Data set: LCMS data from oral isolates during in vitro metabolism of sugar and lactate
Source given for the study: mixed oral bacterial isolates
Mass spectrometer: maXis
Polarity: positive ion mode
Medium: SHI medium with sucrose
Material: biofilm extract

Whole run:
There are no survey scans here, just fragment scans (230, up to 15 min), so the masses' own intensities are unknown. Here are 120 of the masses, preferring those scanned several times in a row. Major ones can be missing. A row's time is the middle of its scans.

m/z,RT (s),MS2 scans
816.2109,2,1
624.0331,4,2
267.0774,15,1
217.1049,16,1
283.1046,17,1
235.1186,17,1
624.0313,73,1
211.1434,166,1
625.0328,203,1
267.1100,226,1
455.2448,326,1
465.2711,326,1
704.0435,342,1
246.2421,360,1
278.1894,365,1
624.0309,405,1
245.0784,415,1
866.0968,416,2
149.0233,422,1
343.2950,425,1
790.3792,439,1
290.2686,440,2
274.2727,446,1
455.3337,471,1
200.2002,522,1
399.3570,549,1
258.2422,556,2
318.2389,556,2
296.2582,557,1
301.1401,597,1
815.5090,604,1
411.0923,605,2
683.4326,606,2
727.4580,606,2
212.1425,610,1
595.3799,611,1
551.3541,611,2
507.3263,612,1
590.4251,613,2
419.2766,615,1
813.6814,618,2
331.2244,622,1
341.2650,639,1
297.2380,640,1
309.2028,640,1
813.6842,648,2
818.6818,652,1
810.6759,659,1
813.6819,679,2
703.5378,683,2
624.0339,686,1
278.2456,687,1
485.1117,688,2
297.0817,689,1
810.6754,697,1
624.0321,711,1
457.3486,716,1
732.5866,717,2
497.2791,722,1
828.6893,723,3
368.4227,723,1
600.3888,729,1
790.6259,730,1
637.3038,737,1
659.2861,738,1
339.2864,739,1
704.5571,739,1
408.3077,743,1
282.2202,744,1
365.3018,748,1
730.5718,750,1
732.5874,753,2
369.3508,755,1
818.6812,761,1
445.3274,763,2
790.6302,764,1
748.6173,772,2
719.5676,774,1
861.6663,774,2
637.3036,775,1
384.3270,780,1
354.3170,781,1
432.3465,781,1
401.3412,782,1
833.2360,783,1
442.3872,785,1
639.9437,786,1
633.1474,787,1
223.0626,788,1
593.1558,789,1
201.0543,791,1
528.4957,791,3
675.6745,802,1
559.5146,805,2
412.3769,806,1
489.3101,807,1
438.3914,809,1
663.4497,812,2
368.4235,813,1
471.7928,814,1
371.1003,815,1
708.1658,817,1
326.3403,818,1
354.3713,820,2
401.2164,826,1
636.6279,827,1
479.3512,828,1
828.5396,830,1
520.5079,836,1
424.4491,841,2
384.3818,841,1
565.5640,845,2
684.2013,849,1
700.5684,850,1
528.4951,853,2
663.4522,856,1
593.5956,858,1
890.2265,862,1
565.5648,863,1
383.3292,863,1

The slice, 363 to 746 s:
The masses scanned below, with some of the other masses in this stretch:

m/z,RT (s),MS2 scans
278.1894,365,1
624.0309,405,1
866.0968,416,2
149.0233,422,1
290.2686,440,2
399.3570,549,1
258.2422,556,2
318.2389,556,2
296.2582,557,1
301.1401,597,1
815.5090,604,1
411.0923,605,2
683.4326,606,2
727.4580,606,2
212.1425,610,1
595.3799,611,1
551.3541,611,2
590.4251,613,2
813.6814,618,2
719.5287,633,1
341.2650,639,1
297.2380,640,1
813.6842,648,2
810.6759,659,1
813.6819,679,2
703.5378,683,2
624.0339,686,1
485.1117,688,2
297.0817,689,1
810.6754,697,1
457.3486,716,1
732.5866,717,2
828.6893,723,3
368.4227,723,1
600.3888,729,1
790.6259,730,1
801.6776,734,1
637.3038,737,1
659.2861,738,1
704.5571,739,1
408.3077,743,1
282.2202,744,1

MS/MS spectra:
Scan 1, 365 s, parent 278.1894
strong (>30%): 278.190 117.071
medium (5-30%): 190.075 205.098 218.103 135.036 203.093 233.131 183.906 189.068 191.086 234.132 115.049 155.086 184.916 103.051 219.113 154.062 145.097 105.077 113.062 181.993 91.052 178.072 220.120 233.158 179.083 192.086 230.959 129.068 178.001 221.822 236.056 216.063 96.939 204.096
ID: Ion formula probably C20H24N+. Much of the strong signal is not assigned to this ion.

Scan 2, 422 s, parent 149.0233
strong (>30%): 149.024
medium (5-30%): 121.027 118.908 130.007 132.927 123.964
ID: Ion formula probably C8H5O3+.

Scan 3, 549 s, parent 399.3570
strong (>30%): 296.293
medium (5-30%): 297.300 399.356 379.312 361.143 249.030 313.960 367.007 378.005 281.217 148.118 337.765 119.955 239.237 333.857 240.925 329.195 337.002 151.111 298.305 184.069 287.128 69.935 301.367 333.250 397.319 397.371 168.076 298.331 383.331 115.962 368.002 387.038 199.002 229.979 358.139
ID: Ion formula probably C23H47N2O3+. Estimated probability 0.52.
Fragment ions:
- 151.111 C10H15O+
- 239.237 C16H31O+
- 296.293 C19H38NO+
- 399.356 C23H47N2O3+ (precursor)
Chance of each structure for C23H46N2O3 [M+H]+:
- pendecamaine, CCCCCCCCCCCCCCCC(=O)NCCC[N+](C)(C)CC(=O)[O-]: 0.50
- not listed: 0.50

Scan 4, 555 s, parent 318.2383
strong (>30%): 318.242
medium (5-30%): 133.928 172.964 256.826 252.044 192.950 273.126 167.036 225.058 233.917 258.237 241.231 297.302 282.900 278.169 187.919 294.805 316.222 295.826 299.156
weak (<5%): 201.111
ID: Ion formula probably C18H33NNaO2+. This ion alone may not settle the call.

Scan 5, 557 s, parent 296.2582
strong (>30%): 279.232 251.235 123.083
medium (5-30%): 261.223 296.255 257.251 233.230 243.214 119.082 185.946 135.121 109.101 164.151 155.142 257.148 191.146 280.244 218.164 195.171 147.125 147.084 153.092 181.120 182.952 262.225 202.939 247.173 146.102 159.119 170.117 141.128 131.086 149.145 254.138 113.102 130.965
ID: Ion formula probably C18H34NO2+. Much of the strong signal is not assigned to this ion.

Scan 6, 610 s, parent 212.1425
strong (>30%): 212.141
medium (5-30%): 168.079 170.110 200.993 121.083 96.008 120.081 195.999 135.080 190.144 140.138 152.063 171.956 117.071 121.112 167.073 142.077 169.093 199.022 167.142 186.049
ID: Ion formula probably C15H18N+. This scan alone may not settle the call.

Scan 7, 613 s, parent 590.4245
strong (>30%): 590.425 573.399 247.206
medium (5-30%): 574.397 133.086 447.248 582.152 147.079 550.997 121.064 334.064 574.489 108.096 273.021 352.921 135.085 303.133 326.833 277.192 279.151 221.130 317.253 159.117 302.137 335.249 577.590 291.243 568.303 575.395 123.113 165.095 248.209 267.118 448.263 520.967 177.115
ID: Ion formula probably C31H60NO9+. This scan alone may not settle the call. Estimated probability 0.64.
Fragment ions:
- 121.064 C8H9O+
- 147.079 C10H11O+
- 159.117 C12H15+
- 221.130 C17H17+
- 247.206 C17H27O+
- 277.192 C21H25+
- 302.137 C17H20NO4+
- 573.399 C31H57O9+ loss of NH3
- 574.397 C30H56NO9+ loss of CH4
- 590.425 C31H60NO9+ (precursor)

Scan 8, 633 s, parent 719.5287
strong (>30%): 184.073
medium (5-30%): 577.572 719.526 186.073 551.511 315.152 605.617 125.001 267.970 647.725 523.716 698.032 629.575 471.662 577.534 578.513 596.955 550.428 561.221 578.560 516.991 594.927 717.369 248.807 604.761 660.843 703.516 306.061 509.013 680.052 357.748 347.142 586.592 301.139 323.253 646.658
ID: Ion formula probably C38H76N2O8P+. This scan alone may not settle the call. Estimated probability 0.68.
Fragment ions:
- 125.001 C2H6O4P+
- 323.253 C15H35N2O5+
- 577.572 C37H73N2O2+
- 578.513 C36H68NO4+
- 719.526 C38H76N2O8P+ (precursor)

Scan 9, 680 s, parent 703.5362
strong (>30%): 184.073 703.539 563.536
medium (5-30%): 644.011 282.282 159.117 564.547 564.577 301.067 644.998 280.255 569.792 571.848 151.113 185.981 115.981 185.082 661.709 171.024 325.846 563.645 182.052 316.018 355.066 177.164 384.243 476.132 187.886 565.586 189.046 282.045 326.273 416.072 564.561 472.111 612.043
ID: C38H76N2O7P+; most likely C38H75N2O7P as [M+H]+. No structure assigned. This scan alone may not settle the call. Estimated probability 0.76.
Fragment ions:
- 159.117 C12H15+
- 177.164 C13H21+
- 184.073 C5H15NO4P+
- 185.981 C2H5NO7P+
- 564.577 C37H74NO2+
- 703.539 C38H76N2O7P+ (precursor)

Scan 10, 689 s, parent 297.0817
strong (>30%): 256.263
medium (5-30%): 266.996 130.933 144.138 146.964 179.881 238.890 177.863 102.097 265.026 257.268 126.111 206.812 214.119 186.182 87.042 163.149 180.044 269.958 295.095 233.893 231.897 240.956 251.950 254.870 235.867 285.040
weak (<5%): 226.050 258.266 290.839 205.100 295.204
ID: Small ions: 87.042 C4H7O2+.

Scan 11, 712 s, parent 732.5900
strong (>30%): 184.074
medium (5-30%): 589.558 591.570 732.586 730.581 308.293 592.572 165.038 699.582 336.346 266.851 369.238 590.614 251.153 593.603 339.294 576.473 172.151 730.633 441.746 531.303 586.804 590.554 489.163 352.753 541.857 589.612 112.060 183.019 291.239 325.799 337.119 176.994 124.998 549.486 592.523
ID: Ion formula probably C41H83NO7P+. Estimated probability 0.57.
Fragment ions:
- 124.998 C2H6O4P+
- 176.994 C5H6O5P+
- 183.019 C8H8O3P+
- 308.293 C20H38NO+
- 549.486 C35H65O4+
- 576.473 C32H67NO5P+
- 589.558 C39H73O3+
- 591.570 C39H75O3+
- 592.523 C37H70NO4+

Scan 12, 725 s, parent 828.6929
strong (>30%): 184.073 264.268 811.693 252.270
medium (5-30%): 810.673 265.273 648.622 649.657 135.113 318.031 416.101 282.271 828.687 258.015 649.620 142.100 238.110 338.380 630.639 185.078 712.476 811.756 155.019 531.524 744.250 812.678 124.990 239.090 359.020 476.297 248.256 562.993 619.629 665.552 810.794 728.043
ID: Losses from the precursor: H2O to 810.673, C6H12O6 to 648.622.

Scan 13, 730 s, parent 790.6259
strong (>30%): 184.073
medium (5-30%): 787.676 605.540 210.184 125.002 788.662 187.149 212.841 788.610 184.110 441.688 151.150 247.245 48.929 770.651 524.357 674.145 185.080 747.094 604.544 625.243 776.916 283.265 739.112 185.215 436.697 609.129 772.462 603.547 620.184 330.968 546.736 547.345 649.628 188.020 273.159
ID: Ion formula probably C44H89NO8P+. This scan alone may not settle the call. Estimated probability 0.51.
Fragment ions:
- 185.080 C9H13O4+
- 187.149 C14H19+
- 210.184 C13H24NO+
- 273.159 C14H26O3P+
- 283.265 C18H35O2+
- 603.547 C36H76O4P+

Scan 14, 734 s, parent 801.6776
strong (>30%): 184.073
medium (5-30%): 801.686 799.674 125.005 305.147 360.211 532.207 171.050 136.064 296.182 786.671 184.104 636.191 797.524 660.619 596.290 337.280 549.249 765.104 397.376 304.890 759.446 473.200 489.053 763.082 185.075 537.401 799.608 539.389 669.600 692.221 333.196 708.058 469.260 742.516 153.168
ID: Tentatively the lipid SM 41:1;O2 (C46H93N2O6P, [M+H]+). This scan alone may not settle the call. Estimated probability 0.51.
Fragment ions:
- 397.376 C24H49N2O2+
- 537.401 C27H58N2O6P+
- 801.686 C46H94N2O6P+ (precursor)

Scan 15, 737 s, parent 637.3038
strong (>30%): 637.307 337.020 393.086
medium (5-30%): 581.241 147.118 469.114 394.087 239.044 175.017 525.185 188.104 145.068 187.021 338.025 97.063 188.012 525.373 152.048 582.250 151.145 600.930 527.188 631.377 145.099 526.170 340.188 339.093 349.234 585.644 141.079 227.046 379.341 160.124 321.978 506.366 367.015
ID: Ion formula probably C33H51O8P2+. This scan alone may not settle the call. Estimated probability 0.70.
Fragment ions:
- 145.099 C11H13+
- 147.118 C11H15+
- 227.046 C10H12O4P+
- 349.234 C21H33O4+
- 367.015 C15H13O7P2+
- 393.086 C15H23O8P2+
- 469.114 C21H27O8P2+
- 525.185 C25H35O8P2+
- 581.241 C29H43O8P2+ loss of C4H8
- 637.307 C33H51O8P2+ (precursor)
Chance of each structure for C33H50O8P2 [M+H]+:
- CC(C)(C)c1ccc(OP2(=O)OCC3(CO2)COP(=O)(Oc2ccc(C(C)(C)C)cc2C(C)(C)C)OC3)c(C(C)(C)C)c1: 0.30
- not listed: 0.70

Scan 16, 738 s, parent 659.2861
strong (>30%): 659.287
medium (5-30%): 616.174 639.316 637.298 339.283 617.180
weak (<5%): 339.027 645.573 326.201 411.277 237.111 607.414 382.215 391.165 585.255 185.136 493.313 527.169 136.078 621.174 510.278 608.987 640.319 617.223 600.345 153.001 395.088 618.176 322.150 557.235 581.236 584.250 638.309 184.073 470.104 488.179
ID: Losses from the precursor: C2H5NO2 to 584.250, C6H6 to 581.236.

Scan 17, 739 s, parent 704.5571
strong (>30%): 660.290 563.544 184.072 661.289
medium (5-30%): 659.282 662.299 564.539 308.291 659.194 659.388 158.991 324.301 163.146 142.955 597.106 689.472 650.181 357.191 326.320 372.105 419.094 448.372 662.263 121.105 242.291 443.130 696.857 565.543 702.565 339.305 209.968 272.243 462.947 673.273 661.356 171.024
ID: Ion formula probably C39H79NO7P+. This scan alone may not settle the call. Much of the strong signal is not assigned to this ion.

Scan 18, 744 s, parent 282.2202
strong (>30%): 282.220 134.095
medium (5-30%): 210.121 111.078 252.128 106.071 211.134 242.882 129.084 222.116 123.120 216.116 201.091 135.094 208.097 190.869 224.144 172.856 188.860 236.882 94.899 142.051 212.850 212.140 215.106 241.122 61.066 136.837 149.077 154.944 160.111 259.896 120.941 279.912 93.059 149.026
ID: Ion formula probably C20H28N+. This scan alone may not settle the call.

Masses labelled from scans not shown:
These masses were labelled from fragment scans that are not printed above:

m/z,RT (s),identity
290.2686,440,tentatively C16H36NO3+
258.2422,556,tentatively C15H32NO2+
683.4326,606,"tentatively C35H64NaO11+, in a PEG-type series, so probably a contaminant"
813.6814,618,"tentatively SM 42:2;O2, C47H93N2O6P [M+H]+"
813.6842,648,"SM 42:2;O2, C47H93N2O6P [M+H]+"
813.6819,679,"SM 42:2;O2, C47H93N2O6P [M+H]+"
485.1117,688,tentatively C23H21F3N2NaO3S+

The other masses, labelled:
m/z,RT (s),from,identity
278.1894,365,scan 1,tentatively C20H24N+ (the spectrum may be mixed)
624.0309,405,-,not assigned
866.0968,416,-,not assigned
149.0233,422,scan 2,tentatively C8H5O3+
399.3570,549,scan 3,tentatively C23H47N2O3+
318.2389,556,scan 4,tentatively C18H33NNaO2+
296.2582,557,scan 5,tentatively C18H34NO2+ (the spectrum may be mixed)
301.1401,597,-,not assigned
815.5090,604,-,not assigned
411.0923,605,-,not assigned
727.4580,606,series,"probably a PEG-type polymer or detergent, one of a series 44.026 Da apart in neutral mass"
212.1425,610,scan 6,tentatively C15H18N+
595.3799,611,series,"probably a PEG-type polymer or detergent, one of a series 44.026 Da apart in neutral mass"
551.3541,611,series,"probably a PEG-type polymer or detergent, one of a series 44.026 Da apart in neutral mass"
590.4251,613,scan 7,tentatively C31H60NO9+
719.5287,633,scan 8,tentatively C38H76N2O8P+
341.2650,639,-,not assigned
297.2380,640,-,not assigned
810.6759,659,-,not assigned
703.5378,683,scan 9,probably C38H75N2O7P [M+H]+
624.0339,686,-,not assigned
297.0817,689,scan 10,not assigned
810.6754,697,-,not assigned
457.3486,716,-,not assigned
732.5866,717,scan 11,tentatively C41H83NO7P+
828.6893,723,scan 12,not assigned
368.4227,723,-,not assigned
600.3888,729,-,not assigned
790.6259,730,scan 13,tentatively C44H89NO8P+
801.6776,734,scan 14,"tentatively SM 41:1;O2, C46H93N2O6P [M+H]+"
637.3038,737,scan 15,tentatively C33H51O8P2+
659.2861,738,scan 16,not assigned
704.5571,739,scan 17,tentatively C39H79NO7P+ (the spectrum may be mixed)
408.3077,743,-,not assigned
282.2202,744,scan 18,tentatively C20H28N+